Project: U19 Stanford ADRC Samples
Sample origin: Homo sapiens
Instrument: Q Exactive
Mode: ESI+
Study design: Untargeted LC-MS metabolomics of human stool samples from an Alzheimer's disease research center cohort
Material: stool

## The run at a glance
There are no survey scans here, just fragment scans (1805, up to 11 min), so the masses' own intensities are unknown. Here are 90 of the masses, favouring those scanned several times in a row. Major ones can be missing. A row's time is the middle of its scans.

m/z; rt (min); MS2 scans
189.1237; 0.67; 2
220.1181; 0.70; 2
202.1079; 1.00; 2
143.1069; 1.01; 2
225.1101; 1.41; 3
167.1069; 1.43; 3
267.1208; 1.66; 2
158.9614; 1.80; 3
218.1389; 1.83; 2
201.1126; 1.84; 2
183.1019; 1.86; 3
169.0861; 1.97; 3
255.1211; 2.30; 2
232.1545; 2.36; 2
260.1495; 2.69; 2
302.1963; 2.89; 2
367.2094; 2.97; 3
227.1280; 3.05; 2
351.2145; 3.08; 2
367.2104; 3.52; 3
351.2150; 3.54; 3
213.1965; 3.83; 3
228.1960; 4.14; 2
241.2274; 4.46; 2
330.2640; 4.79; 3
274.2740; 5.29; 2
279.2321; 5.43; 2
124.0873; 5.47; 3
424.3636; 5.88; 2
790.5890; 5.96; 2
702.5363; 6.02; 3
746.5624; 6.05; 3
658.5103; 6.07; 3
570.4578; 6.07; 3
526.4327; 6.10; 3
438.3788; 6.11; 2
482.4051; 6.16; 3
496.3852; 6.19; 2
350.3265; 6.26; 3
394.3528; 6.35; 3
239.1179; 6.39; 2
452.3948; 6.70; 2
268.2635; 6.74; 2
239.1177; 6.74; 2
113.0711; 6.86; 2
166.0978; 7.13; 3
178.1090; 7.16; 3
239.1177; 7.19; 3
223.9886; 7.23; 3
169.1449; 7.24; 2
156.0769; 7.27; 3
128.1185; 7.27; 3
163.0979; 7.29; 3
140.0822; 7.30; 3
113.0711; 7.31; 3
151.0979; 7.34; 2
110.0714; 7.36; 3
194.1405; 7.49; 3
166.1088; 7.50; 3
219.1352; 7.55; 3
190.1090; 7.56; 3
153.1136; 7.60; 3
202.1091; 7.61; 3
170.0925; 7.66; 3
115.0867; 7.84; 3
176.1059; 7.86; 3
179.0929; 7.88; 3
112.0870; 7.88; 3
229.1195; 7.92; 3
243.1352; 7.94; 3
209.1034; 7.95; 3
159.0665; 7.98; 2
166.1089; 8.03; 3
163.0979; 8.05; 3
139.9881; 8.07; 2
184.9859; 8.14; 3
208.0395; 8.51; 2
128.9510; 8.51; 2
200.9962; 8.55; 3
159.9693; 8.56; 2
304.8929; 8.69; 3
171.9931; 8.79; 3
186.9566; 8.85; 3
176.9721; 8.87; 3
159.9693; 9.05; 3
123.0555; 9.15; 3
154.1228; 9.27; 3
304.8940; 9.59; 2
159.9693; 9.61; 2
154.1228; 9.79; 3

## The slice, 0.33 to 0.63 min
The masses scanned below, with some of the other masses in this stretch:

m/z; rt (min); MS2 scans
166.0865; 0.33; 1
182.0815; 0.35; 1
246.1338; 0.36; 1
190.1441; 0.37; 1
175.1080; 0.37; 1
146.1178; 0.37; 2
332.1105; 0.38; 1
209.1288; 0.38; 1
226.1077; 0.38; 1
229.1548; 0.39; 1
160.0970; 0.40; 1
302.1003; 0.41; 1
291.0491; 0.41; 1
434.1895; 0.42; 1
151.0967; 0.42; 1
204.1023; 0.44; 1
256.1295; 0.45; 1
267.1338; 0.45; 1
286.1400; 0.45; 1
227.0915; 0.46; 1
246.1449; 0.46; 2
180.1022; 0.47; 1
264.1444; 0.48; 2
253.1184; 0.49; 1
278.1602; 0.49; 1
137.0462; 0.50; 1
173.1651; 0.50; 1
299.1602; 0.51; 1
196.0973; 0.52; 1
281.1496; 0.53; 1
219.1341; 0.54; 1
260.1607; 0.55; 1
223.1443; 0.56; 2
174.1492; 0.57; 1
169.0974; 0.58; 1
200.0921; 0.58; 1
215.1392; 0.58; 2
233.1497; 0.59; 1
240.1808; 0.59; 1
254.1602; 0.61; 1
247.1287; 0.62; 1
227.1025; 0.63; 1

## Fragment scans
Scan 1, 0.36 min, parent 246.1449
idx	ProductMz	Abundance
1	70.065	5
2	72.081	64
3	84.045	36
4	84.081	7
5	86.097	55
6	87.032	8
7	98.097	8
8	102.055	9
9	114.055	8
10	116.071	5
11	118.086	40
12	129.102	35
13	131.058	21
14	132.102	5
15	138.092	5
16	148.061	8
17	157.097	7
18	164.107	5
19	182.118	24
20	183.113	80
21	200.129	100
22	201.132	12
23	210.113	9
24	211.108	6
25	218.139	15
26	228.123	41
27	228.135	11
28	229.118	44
Likely formula C10H19N3O4 ([M+H]+, ion C10H20N3O4+). Class: Carboxylic acids and derivatives.
Assigned peaks: m/z 70.065 C4H8N+ loss of C6H12N2O4; m/z 72.081 C4H10N+ loss of C6H10N2O4; m/z 84.045 C4H6NO+ loss of C6H14N2O3; m/z 84.081 C5H10N+ loss of C5H10N2O4; m/z 86.097 C5H12N+ loss of C5H8N2O4; m/z 98.097 C6H12N+ loss of C4H8N2O4; m/z 102.055 C4H8NO2+ loss of C6H12N2O2; m/z 114.055 C5H8NO2+ loss of C5H12N2O2; m/z 116.071 C5H10NO2+ loss of C5H10N2O2; m/z 118.086 C5H12NO2+ loss of C5H8N2O2; m/z 129.102 C6H13N2O+ loss of C4H7NO3; m/z 132.102 C6H14NO2+ loss of C4H6N2O2; m/z 138.092 C8H12NO+ loss of C2H8N2O3; m/z 148.061 C5H10NO4+ loss of C5H10N2; m/z 157.097 C7H13N2O2+ loss of C3H7NO2; m/z 183.113 C9H15N2O2+ loss of CH5NO2; m/z 211.108 C10H15N2O3+ loss of H2O + NH3; m/z 228.135 C10H18N3O3+ loss of H2O; m/z 229.118 C10H17N2O4+ loss of NH3
Chance of each structure for C10H19N3O4 [M+H]+: Glutaminyl-Valine, CC(C)C(NC(=O)C(N)CCC(N)=O)C(=O)O, p=0.14; something else, p=0.86

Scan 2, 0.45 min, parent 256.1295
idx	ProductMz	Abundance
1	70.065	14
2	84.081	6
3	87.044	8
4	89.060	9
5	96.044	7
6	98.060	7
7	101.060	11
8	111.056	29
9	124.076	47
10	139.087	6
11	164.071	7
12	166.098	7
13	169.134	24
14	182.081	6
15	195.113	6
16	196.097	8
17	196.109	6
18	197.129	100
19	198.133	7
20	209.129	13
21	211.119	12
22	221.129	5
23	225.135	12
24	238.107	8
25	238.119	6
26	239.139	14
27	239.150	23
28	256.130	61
Best ion formula, uncertain: C11H18N3O4+.
Assigned peaks: m/z 70.065 C4H8N+ loss of C7H10N2O4; m/z 84.081 C5H10N+ loss of C6H8N2O4; m/z 87.044 C4H7O2+ loss of C7H11N3O2; m/z 89.060 C4H9O2+ loss of C7H9N3O2; m/z 96.044 C5H6NO+ loss of C6H12N2O3; m/z 98.060 C5H8NO+ loss of C6H10N2O3; m/z 101.060 C5H9O2+ loss of C6H9N3O2; m/z 111.056 C5H7N2O+ loss of C6H11NO3; m/z 124.076 C7H10NO+ loss of C4H8N2O3; m/z 139.087 C7H11N2O+ loss of C4H7NO3; m/z 164.071 C9H10NO2+ loss of C2H8N2O2; m/z 166.098 C8H12N3O+ loss of C3H6O3; m/z 169.134 C9H17N2O+ loss of C2HNO3; m/z 182.081 C9H12NO3+ loss of C2H6N2O; m/z 195.113 C10H15N2O2+ loss of CH3NO2; m/z 196.097 C10H14NO3+ loss of CH4N2O; m/z 196.109 C9H14N3O2+ loss of C2H4O2; m/z 197.129 C10H17N2O2+ loss of CHNO2; m/z 238.119 C11H16N3O3+ loss of H2O; m/z 256.130 C11H18N3O4+ precursor

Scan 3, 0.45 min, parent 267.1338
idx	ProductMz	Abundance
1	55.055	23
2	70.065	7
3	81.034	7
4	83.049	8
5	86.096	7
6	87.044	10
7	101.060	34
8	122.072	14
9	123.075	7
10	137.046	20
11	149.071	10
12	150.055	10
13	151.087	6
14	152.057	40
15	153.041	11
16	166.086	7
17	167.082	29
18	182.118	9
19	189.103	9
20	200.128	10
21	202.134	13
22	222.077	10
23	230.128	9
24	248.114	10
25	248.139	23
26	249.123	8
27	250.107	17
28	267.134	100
Composition C13H19N2O4+; not identified further. This ion alone may not settle the call.
Assigned peaks: m/z 55.055 C4H7+; m/z 70.065 C4H8N+ loss of C9H11NO4; m/z 81.034 C5H5O+ loss of C8H14N2O3; m/z 83.049 C5H7O+ loss of C8H12N2O3; m/z 86.096 C5H12N+ loss of C8H7NO4; m/z 87.044 C4H7O2+ loss of C9H12N2O2; m/z 101.060 C5H9O2+ loss of C8H10N2O2; m/z 149.071 C8H9N2O+ loss of C5H10O3; m/z 150.055 C8H8NO2+ loss of C5H11NO2; m/z 151.087 C8H11N2O+ loss of C5H8O3; m/z 166.086 C9H12NO2+ loss of C4H7NO2; m/z 167.082 C8H11N2O2+ loss of C5H8O2; m/z 182.118 C10H16NO2+ loss of C3H3NO2; m/z 189.103 C11H13N2O+ loss of C2H6O3; m/z 200.128 C10H18NO3+ loss of C3HNO; m/z 222.077 C11H12NO4+ loss of C2H7N; m/z 250.107 C13H16NO4+ loss of NH3; m/z 267.134 C13H19N2O4+ precursor

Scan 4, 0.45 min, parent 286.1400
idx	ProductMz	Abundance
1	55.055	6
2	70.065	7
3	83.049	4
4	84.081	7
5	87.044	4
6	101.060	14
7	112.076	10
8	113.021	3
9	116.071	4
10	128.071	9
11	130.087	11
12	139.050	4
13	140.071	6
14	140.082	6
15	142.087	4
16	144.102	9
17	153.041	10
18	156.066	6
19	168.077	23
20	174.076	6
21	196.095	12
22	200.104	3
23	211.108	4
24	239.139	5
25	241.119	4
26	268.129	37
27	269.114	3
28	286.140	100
Composition C12H20N3O5+; not identified further.
Assigned peaks: m/z 55.055 C4H7+; m/z 70.065 C4H8N+; m/z 83.049 C5H7O+; m/z 84.081 C5H10N+; m/z 87.044 C4H7O2+ loss of C8H13N3O3; m/z 101.060 C5H9O2+ loss of C7H11N3O3; m/z 112.076 C6H10NO+ loss of C6H10N2O4; m/z 116.071 C5H10NO2+ loss of C7H10N2O3; m/z 128.071 C6H10NO2+ loss of C6H10N2O3; m/z 130.087 C6H12NO2+ loss of C6H8N2O3; m/z 139.050 C6H7N2O2+ loss of C6H13NO3; m/z 140.071 C7H10NO2+ loss of C5H10N2O3; m/z 140.082 C6H10N3O+ loss of C6H10O4; m/z 142.087 C7H12NO2+ loss of C5H8N2O3; m/z 144.102 C7H14NO2+ loss of C5H6N2O3; m/z 156.066 C7H10NO3+ loss of C5H10N2O2; m/z 168.077 C7H10N3O2+ loss of C5H10O3; m/z 174.076 C7H12NO4+ loss of C5H8N2O; m/z 200.104 C8H14N3O3+ loss of C4H6O2; m/z 211.108 C10H15N2O3+ loss of C2H5NO2; m/z 241.119 C11H17N2O4+ loss of CH3NO; m/z 268.129 C12H18N3O4+ loss of H2O; m/z 269.114 C12H17N2O5+ loss of NH3; m/z 286.140 C12H20N3O5+ precursor

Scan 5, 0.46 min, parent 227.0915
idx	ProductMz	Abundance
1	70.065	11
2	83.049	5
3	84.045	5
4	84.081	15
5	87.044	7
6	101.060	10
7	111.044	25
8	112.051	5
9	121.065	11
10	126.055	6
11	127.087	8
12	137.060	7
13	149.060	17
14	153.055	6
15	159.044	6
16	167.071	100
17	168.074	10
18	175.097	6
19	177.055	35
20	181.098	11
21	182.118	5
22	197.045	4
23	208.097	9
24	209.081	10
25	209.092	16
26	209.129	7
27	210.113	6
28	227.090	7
Precursor loses C2H4O2 to 167.071. By mass alone: 153.055 C8H9O3+, 137.060 C8H9O2+, 121.065 C8H9O+, 111.044 C6H7O2+, 101.060 C5H9O2+, 87.044 C4H7O2+, 84.081 C5H10N+, 84.045 C4H6NO+, 83.049 C5H7O+, 70.065 C4H8N+. Formula: undetermined. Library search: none.

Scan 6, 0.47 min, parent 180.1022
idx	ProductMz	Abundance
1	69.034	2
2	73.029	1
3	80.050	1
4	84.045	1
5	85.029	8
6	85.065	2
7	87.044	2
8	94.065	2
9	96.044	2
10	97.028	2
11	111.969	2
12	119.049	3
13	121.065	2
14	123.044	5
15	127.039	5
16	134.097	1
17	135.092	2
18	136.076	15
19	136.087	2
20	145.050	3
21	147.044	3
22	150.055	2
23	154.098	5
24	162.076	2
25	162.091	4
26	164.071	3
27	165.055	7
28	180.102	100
Precursor loses H2O to 162.091. By mass alone: 136.087 C7H10N3+, 136.076 C8H10NO+, 135.092 C8H11N2+, 134.097 C9H12N+, 123.044 C7H7O2+, 121.065 C8H9O+, 97.028 C5H5O2+, 96.044 C5H6NO+, 94.065 C6H8N+, 87.044 C4H7O2+, 85.065 C5H9O+, 85.029 C4H5O2+, 84.045 C4H6NO+, 80.050 C5H6N+, 73.029 C3H5O2+, 69.034 C4H5O+. Often a marker: 136.076 (tyrosine immonium); isomers are possible. Formula: undetermined. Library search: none.

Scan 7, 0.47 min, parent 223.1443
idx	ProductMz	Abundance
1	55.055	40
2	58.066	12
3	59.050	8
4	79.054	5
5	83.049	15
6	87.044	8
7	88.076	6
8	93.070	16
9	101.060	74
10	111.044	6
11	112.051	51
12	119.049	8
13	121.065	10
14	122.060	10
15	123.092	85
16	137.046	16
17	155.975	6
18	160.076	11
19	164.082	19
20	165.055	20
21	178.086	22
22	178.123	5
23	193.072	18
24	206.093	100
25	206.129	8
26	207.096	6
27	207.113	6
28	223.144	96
Composition C12H19N2O2+; not identified further.
Assigned peaks: m/z 55.055 C4H7+ loss of C8H12N2O2; m/z 58.066 C3H8N+ loss of C9H11NO2; m/z 59.050 C3H7O+ loss of C9H12N2O; m/z 79.054 C6H7+ loss of C6H12N2O2; m/z 83.049 C5H7O+ loss of C7H12N2O; m/z 87.044 C4H7O2+ loss of C8H12N2; m/z 88.076 C4H10NO+ loss of C8H9NO; m/z 93.070 C7H9+ loss of C5H10N2O2; m/z 101.060 C5H9O2+ loss of C7H10N2; m/z 111.044 C6H7O2+ loss of C6H12N2; m/z 119.049 C8H7O+ loss of C4H12N2O; m/z 121.065 C8H9O+ loss of C4H10N2O; m/z 122.060 C7H8NO+ loss of C5H11NO; m/z 123.092 C7H11N2+ loss of C5H8O2; m/z 160.076 C10H10NO+; m/z 178.086 C10H12NO2+ loss of C2H7N; m/z 178.123 C11H16NO+ loss of CH3NO; m/z 207.113 C11H15N2O2+ loss of CH4; m/z 223.144 C12H19N2O2+ precursor

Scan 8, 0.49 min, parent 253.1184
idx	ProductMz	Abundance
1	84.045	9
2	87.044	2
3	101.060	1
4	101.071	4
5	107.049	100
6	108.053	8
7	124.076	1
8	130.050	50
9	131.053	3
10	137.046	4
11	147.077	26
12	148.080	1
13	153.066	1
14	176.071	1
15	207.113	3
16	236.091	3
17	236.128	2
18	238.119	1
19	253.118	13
Likely formula C12H16N2O4 ([M+H]+, ion C12H17N2O4+). Class: Carboxylic acids and derivatives.
Assigned peaks: m/z 84.045 C4H6NO+ loss of C8H11NO3; m/z 107.049 C7H7O+ loss of C5H10N2O3; m/z 130.050 C5H8NO3+ loss of C7H9NO; m/z 147.077 C5H11N2O3+ loss of C7H6O; m/z 253.118 C12H17N2O4+ precursor
Chance of each structure for C12H16N2O4 [M+H]+: NC(CCC(=O)NCc1ccc(O)cc1)C(=O)O, p=0.42; NC(CCC(=O)NCc1ccccc1O)C(=O)O, p=0.07; something else, p=0.51

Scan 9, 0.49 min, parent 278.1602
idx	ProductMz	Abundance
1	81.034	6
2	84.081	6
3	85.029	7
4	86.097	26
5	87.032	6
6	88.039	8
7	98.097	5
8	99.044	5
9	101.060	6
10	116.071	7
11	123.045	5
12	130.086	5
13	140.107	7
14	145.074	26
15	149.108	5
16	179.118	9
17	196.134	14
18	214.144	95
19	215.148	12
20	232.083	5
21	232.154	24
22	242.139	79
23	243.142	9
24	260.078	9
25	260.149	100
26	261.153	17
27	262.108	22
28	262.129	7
Likely formula C12H23NO6 ([M+H]+, ion C12H24NO6+).
Assigned peaks: m/z 81.034 C5H5O+; m/z 84.081 C5H10N+ loss of C7H14O6; m/z 85.029 C4H5O2+ loss of C8H19NO4; m/z 86.097 C5H12N+ loss of C7H12O6; m/z 88.039 C3H6NO2+ loss of C9H18O4; m/z 98.097 C6H12N+ loss of C6H12O6; m/z 99.044 C5H7O2+ loss of C7H17NO4; m/z 101.060 C5H9O2+ loss of C7H15NO4; m/z 116.071 C5H10NO2+ loss of C7H14O4; m/z 123.045 C7H7O2+; m/z 130.086 C6H12NO2+ loss of C6H12O4; m/z 140.107 C8H14NO+ loss of C4H10O5; m/z 196.134 C11H18NO2+; m/z 214.144 C11H20NO3+ loss of CH2O2 + H2O; m/z 232.154 C11H22NO4+ loss of CH2O2; m/z 242.139 C12H20NO4+ loss of 2 H2O; m/z 260.149 C12H22NO5+ loss of H2O; m/z 262.129 C11H20NO6+ loss of CH4

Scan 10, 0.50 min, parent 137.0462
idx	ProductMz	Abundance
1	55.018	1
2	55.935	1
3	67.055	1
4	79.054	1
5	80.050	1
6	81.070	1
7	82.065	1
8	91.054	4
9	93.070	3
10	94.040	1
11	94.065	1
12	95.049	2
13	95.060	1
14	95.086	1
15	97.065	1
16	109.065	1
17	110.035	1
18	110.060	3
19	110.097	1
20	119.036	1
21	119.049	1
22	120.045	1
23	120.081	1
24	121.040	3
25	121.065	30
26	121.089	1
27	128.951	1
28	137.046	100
Likely formula C5H4N4O ([M+H]+, ion C5H5N4O+).

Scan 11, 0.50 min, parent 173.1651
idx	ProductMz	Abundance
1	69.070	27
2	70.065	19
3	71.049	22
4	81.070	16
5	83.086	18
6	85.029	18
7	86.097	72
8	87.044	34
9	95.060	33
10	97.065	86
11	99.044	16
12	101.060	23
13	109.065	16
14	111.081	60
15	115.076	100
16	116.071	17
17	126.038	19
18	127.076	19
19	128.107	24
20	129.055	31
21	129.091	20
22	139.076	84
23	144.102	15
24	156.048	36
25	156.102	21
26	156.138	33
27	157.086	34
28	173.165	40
Likely formula C9H20N2O ([M+H]+, ion C9H21N2O+). Much of the strong signal is not assigned to this ion.

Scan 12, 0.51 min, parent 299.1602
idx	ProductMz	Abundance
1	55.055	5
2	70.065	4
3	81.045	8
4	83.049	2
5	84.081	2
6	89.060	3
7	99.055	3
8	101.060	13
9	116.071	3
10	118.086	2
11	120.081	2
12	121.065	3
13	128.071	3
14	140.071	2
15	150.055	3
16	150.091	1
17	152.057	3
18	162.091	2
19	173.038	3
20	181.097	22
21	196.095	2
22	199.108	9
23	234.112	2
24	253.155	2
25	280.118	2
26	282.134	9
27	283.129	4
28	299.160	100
Composition C14H23N2O5+; not identified further. This ion alone may not settle the call.
Assigned peaks: m/z 55.055 C4H7+; m/z 70.065 C4H8N+; m/z 81.045 C4H5N2+; m/z 84.081 C5H10N+; m/z 89.060 C4H9O2+; m/z 99.055 C4H7N2O+; m/z 101.060 C5H9O2+ loss of C9H14N2O3; m/z 116.071 C5H10NO2+ loss of C9H13NO3; m/z 118.086 C5H12NO2+ loss of C9H11NO3; m/z 120.081 C8H10N+ loss of C6H13NO5; m/z 121.065 C8H9O+ loss of C6H14N2O4; m/z 128.071 C6H10NO2+ loss of C8H13NO3; m/z 140.071 C7H10NO2+ loss of C7H13NO3; m/z 150.055 C8H8NO2+ loss of C6H15NO3; m/z 150.091 C9H12NO+ loss of C5H11NO4; m/z 162.091 C10H12NO+ loss of C4H11NO4; m/z 181.097 C9H13N2O2+ loss of C5H10O3; m/z 199.108 C9H15N2O3+ loss of C5H8O2; m/z 234.112 C13H16NO3+; m/z 253.155 C13H21N2O3+ loss of CH2O2; m/z 282.134 C14H20NO5+ loss of NH3; m/z 283.129 C13H19N2O5+ loss of CH4; m/z 299.160 C14H23N2O5+ precursor

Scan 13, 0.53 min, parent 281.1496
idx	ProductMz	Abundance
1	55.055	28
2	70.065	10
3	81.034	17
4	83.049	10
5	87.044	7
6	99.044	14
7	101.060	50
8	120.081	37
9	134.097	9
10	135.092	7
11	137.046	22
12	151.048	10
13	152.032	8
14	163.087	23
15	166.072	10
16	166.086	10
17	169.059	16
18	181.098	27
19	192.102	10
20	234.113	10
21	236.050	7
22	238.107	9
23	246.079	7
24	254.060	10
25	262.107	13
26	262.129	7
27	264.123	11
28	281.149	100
Likely formula C14H20N2O4 ([M+H]+, ion C14H21N2O4+). A better scan would help confirm this.
Assigned peaks: m/z 55.055 C4H7+; m/z 70.065 C4H8N+; m/z 81.034 C5H5O+; m/z 83.049 C5H7O+ loss of C9H14N2O3; m/z 87.044 C4H7O2+ loss of C10H14N2O2; m/z 99.044 C5H7O2+ loss of C9H14N2O2; m/z 101.060 C5H9O2+ loss of C9H12N2O2; m/z 120.081 C8H10N+ loss of C6H11NO4; m/z 134.097 C9H12N+ loss of C5H9NO4; m/z 135.092 C8H11N2+ loss of C6H10O4; m/z 163.087 C9H11N2O+ loss of C5H10O3; m/z 166.086 C9H12NO2+ loss of C5H9NO2; m/z 181.098 C9H13N2O2+ loss of C5H8O2; m/z 192.102 C11H14NO2+ loss of C3H7NO2; m/z 234.113 C13H16NO3+ loss of CH5NO; m/z 238.107 C12H16NO4+ loss of C2H5N; m/z 264.123 C14H18NO4+ loss of NH3; m/z 281.149 C14H21N2O4+ precursor
Chance of each structure for C14H20N2O4 [M+H]+: Val-Tyr, CC(C)C(N)C(=O)NC(Cc1ccc(O)cc1)C(=O)O, p=0.13; Tyrosyl-Valine, CC(C)C(NC(=O)C(N)Cc1ccc(O)cc1)C(=O)O, p=0.06; something else, p=0.81

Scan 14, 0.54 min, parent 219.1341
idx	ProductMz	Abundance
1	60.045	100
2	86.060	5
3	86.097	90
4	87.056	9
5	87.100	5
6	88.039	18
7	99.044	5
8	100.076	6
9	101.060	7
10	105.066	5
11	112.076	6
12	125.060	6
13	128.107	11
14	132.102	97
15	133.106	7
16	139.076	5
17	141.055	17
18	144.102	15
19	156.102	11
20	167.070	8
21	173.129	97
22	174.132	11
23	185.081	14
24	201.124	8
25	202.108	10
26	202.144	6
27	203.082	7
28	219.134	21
Likely formula C9H18N2O4 ([M+H]+, ion C9H19N2O4+). Class: Carboxylic acids and derivatives.
Assigned peaks: m/z 60.045 C2H6NO+ loss of C7H13NO3; m/z 86.060 C4H8NO+ loss of C5H11NO3; m/z 86.097 C5H12N+ loss of C4H7NO4; m/z 87.056 C3H7N2O+ loss of C6H12O3; m/z 88.039 C3H6NO2+ loss of C6H13NO2; m/z 99.044 C5H7O2+ loss of C4H12N2O2; m/z 100.076 C5H10NO+ loss of C4H9NO3; m/z 101.060 C5H9O2+ loss of C4H10N2O2; m/z 105.066 C3H9N2O2+ loss of C6H10O2; m/z 112.076 C6H10NO+ loss of C3H9NO3; m/z 125.060 C7H9O2+; m/z 128.107 C7H14NO+ loss of C2H5NO3; m/z 132.102 C6H14NO2+ loss of C3H5NO2; m/z 139.076 C8H11O2+; m/z 141.055 C7H9O3+; m/z 144.102 C7H14NO2+ loss of C2H5NO2; m/z 156.102 C8H14NO2+ loss of CH5NO2; m/z 173.129 C8H17N2O2+ loss of CH2O2; m/z 201.124 C9H17N2O3+ loss of H2O; m/z 202.108 C9H16NO4+ loss of NH3; m/z 219.134 C9H19N2O4+ precursor
Chance of each structure for C9H18N2O4 [M+H]+: Ser-Ile, CCC(C)C(NC(=O)C(N)CO)C(=O)O, p=0.06; Serylleucine, CC(C)CC(NC(=O)C(N)CO)C(=O)O, p=0.05; something else, p=0.89

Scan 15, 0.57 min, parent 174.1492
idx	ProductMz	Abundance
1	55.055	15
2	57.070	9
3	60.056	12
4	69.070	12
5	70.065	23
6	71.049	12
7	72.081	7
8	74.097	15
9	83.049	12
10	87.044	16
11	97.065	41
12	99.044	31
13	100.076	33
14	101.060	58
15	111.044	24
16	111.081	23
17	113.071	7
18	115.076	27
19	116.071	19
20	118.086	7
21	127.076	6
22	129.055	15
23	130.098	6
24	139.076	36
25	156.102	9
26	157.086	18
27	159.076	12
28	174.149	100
Likely formula C9H19NO2 ([M+H]+, ion C9H20NO2+).
Assigned peaks: m/z 55.055 C4H7+ loss of C5H13NO2; m/z 57.070 C4H9+ loss of C5H11NO2; m/z 69.070 C5H9+ loss of C4H11NO2; m/z 70.065 C4H8N+ loss of C5H12O2; m/z 71.049 C4H7O+ loss of C5H13NO; m/z 72.081 C4H10N+ loss of C5H10O2; m/z 74.097 C4H12N+ loss of C5H8O2; m/z 83.049 C5H7O+; m/z 87.044 C4H7O2+ loss of C5H13N; m/z 97.065 C6H9O+; m/z 100.076 C5H10NO+ loss of C4H10O; m/z 101.060 C5H9O2+ loss of C4H11N; m/z 111.081 C7H11O+; m/z 115.076 C6H11O2+ loss of C3H9N; m/z 116.071 C5H10NO2+ loss of C4H10; m/z 118.086 C5H12NO2+ loss of C4H8; m/z 174.149 C9H20NO2+ precursor

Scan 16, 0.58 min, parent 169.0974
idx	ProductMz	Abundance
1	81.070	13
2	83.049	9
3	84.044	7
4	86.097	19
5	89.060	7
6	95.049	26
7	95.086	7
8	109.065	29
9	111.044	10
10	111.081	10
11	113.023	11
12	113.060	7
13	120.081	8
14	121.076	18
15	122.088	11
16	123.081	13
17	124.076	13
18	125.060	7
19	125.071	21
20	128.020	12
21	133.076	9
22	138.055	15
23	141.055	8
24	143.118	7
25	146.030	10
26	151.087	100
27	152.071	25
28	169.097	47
Composition C8H13N2O2+; not identified further.
Assigned peaks: m/z 81.070 C6H9+ loss of C2H4N2O2; m/z 83.049 C5H7O+ loss of C3H6N2O; m/z 84.044 C4H6NO+ loss of C4H7NO; m/z 86.097 C5H12N+ loss of C3HNO2; m/z 95.049 C6H7O+ loss of C2H6N2O; m/z 95.086 C7H11+ loss of CH2N2O2; m/z 109.065 C7H9O+ loss of CH4N2O; m/z 111.044 C6H7O2+ loss of C2H6N2; m/z 111.081 C7H11O+ loss of CH2N2O; m/z 113.060 C6H9O2+ loss of C2H4N2; m/z 121.076 C7H9N2+ loss of CH4O2; m/z 124.076 C7H10NO+ loss of CH3NO; m/z 125.060 C7H9O2+ loss of CH4N2; m/z 125.071 C6H9N2O+ loss of C2H4O; m/z 133.076 C8H9N2+ loss of 2 H2O; m/z 138.055 C7H8NO2+ loss of CH5N; m/z 151.087 C8H11N2O+ loss of H2O; m/z 152.071 C8H10NO2+ loss of NH3; m/z 169.097 C8H13N2O2+ precursor

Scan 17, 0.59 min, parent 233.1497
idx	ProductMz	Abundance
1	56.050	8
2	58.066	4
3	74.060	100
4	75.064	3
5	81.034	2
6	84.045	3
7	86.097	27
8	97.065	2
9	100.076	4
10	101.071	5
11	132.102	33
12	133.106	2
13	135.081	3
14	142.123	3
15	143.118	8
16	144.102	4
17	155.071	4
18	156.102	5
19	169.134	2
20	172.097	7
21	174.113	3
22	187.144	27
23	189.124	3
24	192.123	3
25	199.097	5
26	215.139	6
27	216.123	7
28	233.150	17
Likely formula C10H20N2O4 ([M+H]+, ion C10H21N2O4+).
Assigned peaks: m/z 56.050 C3H6N+ loss of C7H15NO4; m/z 58.066 C3H8N+ loss of C7H13NO4; m/z 74.060 C3H8NO+ loss of C7H13NO3; m/z 86.097 C5H12N+ loss of C5H9NO4; m/z 100.076 C5H10NO+ loss of C5H11NO3; m/z 101.071 C4H9N2O+ loss of C6H12O3; m/z 132.102 C6H14NO2+ loss of C4H7NO2; m/z 143.118 C7H15N2O+ loss of C3H6O3; m/z 156.102 C8H14NO2+ loss of C2H7NO2; m/z 172.097 C8H14NO3+ loss of C2H7NO; m/z 187.144 C9H19N2O2+ loss of CH2O2; m/z 215.139 C10H19N2O3+ loss of H2O; m/z 216.123 C10H18NO4+ loss of NH3; m/z 233.150 C10H21N2O4+ precursor

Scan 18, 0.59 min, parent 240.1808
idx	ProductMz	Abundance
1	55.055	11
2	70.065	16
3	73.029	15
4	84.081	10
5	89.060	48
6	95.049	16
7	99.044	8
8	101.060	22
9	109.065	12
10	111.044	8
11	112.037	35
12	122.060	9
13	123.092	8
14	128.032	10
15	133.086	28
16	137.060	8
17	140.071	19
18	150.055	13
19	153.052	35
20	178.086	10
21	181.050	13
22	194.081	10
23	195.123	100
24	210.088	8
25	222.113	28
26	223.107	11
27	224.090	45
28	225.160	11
Composition C10H26NO5+; not identified further. A better scan would help confirm this.

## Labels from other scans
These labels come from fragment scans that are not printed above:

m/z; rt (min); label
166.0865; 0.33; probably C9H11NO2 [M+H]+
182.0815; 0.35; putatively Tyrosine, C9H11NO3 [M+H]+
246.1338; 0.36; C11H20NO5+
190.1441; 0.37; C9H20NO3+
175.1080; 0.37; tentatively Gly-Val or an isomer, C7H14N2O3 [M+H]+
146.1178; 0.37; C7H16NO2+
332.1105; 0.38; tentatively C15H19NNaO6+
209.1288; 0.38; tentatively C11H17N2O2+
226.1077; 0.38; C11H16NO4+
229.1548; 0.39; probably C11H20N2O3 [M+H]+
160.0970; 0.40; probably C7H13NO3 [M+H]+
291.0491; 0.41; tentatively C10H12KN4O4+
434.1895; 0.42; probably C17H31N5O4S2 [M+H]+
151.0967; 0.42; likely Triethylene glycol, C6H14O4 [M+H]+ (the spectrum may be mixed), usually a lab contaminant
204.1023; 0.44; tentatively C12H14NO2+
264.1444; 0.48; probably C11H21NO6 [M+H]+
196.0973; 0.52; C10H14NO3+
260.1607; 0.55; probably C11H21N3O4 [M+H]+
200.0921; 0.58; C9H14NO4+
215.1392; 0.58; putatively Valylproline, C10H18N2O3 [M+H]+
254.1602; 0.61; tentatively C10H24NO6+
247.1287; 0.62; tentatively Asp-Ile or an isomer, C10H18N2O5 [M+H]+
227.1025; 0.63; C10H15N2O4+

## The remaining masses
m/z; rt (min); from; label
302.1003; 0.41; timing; probably [M+K]+ of the molecule that gives 264.1444 (C11H21NO6)
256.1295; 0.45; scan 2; tentatively C11H18N3O4+
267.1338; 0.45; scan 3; probably C13H19N2O4+
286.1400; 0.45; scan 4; C12H20N3O5+
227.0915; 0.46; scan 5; not assigned
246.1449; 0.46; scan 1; probably C10H19N3O4 [M+H]+
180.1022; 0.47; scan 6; not assigned
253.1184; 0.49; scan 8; probably C12H16N2O4 [M+H]+
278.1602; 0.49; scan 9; probably C12H23NO6 [M+H]+
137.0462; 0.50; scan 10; probably C5H4N4O [M+H]+
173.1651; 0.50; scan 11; probably C9H20N2O [M+H]+ (the spectrum may be mixed)
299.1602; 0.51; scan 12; probably C14H23N2O5+
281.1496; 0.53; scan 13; probably C14H20N2O4 [M+H]+
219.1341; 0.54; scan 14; probably C9H18N2O4 [M+H]+
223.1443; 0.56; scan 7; C12H19N2O2+
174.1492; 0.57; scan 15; probably C9H19NO2 [M+H]+
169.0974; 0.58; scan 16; C8H13N2O2+
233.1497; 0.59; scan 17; probably C10H20N2O4 [M+H]+
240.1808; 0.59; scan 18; probably C10H26NO5+

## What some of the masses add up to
- At 0.48 min, 2 masses probably come from one molecule, C11H21NO6: 264.1444 [M+H]+ and 302.1003 [M+K]+.